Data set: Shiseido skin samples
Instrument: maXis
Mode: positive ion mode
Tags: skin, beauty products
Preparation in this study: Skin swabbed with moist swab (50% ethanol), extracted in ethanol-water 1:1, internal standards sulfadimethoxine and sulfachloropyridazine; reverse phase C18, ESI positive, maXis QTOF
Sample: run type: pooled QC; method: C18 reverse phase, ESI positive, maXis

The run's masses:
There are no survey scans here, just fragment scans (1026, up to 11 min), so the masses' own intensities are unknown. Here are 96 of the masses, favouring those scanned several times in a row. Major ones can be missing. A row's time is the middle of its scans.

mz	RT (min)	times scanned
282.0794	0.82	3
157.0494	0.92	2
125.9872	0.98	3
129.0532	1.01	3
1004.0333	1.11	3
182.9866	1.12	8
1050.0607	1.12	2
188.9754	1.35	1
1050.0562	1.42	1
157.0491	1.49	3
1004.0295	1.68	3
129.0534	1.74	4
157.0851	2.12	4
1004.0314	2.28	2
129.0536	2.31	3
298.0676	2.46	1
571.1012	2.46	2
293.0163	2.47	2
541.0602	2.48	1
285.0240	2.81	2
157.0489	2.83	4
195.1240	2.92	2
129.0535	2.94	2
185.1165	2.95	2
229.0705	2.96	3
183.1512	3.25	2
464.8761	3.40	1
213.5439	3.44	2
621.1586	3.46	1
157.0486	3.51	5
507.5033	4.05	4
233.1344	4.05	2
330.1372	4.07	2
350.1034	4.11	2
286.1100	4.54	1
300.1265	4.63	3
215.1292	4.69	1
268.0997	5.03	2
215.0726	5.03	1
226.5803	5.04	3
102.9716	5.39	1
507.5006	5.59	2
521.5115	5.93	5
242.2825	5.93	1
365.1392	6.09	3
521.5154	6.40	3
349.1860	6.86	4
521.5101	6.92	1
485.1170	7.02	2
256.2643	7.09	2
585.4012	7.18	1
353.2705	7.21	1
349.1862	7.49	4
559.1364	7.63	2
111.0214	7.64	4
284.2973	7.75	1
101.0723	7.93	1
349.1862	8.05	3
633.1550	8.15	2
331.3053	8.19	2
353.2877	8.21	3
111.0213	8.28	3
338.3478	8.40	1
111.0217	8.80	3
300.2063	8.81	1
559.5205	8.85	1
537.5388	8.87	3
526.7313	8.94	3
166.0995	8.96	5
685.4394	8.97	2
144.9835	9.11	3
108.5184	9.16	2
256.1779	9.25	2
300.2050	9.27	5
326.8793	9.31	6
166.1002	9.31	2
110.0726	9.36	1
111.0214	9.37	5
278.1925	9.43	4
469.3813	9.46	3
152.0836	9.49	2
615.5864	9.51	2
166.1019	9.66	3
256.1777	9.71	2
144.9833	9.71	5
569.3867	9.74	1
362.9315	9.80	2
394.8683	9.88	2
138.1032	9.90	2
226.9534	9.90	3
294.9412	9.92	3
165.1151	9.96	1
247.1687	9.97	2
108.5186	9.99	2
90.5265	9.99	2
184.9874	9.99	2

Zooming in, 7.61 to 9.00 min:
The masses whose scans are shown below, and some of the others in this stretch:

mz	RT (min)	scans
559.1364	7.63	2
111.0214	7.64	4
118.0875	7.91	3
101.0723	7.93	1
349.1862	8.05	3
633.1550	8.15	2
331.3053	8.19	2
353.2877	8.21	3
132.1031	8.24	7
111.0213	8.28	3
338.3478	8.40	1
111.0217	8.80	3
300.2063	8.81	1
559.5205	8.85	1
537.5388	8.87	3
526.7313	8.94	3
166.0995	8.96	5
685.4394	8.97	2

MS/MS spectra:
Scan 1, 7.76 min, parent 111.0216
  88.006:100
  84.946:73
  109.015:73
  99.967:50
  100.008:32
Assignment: Ion formula probably C2H8O3P+. This scan alone may not settle the call.

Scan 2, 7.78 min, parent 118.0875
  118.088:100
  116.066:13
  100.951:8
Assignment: Ion formula probably C5H12NO2+. This scan alone may not settle the call.

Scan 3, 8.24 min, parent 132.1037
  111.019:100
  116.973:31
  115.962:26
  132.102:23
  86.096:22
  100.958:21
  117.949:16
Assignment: Ion formula probably C6H14NO2+. This scan alone may not settle the call. Much of the strong signal is not assigned to this ion.

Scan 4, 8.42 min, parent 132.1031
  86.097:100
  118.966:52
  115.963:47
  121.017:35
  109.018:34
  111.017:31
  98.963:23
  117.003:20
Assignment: Likely formula C6H13NO2 ([M+H]+, ion C6H14NO2+). Much of the strong signal is not assigned to this ion.

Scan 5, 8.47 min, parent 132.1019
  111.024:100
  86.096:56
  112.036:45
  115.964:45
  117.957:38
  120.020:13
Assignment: Likely formula C6H13NO2 ([M+H]+, ion C6H14NO2+). Much of the strong signal is not assigned to this ion.

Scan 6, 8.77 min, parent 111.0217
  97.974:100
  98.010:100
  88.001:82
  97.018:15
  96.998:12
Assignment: Ion formula probably C2H8O3P+. This scan alone may not settle the call.

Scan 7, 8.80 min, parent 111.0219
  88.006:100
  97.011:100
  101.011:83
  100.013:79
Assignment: Ion formula probably C2H8O3P+. This scan alone may not settle the call. Much of the strong signal is not assigned to this ion.

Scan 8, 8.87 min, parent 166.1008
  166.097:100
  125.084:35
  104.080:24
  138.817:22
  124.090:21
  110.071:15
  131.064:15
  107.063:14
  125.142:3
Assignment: Precursor loses H2O + NH3 to 131.064, C2H2O to 124.090.

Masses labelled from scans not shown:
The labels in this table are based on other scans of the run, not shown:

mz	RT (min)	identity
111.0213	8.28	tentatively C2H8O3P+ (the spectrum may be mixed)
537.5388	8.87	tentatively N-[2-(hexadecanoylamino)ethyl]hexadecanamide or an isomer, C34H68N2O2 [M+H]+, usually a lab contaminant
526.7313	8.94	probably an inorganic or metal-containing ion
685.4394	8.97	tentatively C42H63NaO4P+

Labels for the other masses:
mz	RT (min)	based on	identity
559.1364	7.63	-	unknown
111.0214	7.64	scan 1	tentatively C2H8O3P+
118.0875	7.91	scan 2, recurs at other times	tentatively C5H12NO2+ (perhaps background, or a peak's tail)
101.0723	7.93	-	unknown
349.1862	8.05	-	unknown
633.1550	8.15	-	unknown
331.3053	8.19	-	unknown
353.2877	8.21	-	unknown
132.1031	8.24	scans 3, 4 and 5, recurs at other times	probably C6H13NO2 [M+H]+ (the spectrum may be mixed) (perhaps background, or a peak's tail)
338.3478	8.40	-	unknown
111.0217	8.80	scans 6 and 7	tentatively C2H8O3P+
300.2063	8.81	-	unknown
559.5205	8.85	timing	probably [M+Na]+ of the molecule that gives 537.5388 (tentatively N-[2-(hexadecanoylamino)ethyl]hexadecanamide or an isomer), usually a lab contaminant
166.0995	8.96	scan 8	unknown

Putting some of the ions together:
- At 8.87 min, 2 masses probably come from one molecule, tentatively N-[2-(hexadecanoylamino)ethyl]hexadecanamide or an isomer (C34H68N2O2), usually a lab contaminant: 537.5388 [M+H]+ and 559.5205 [M+Na]+.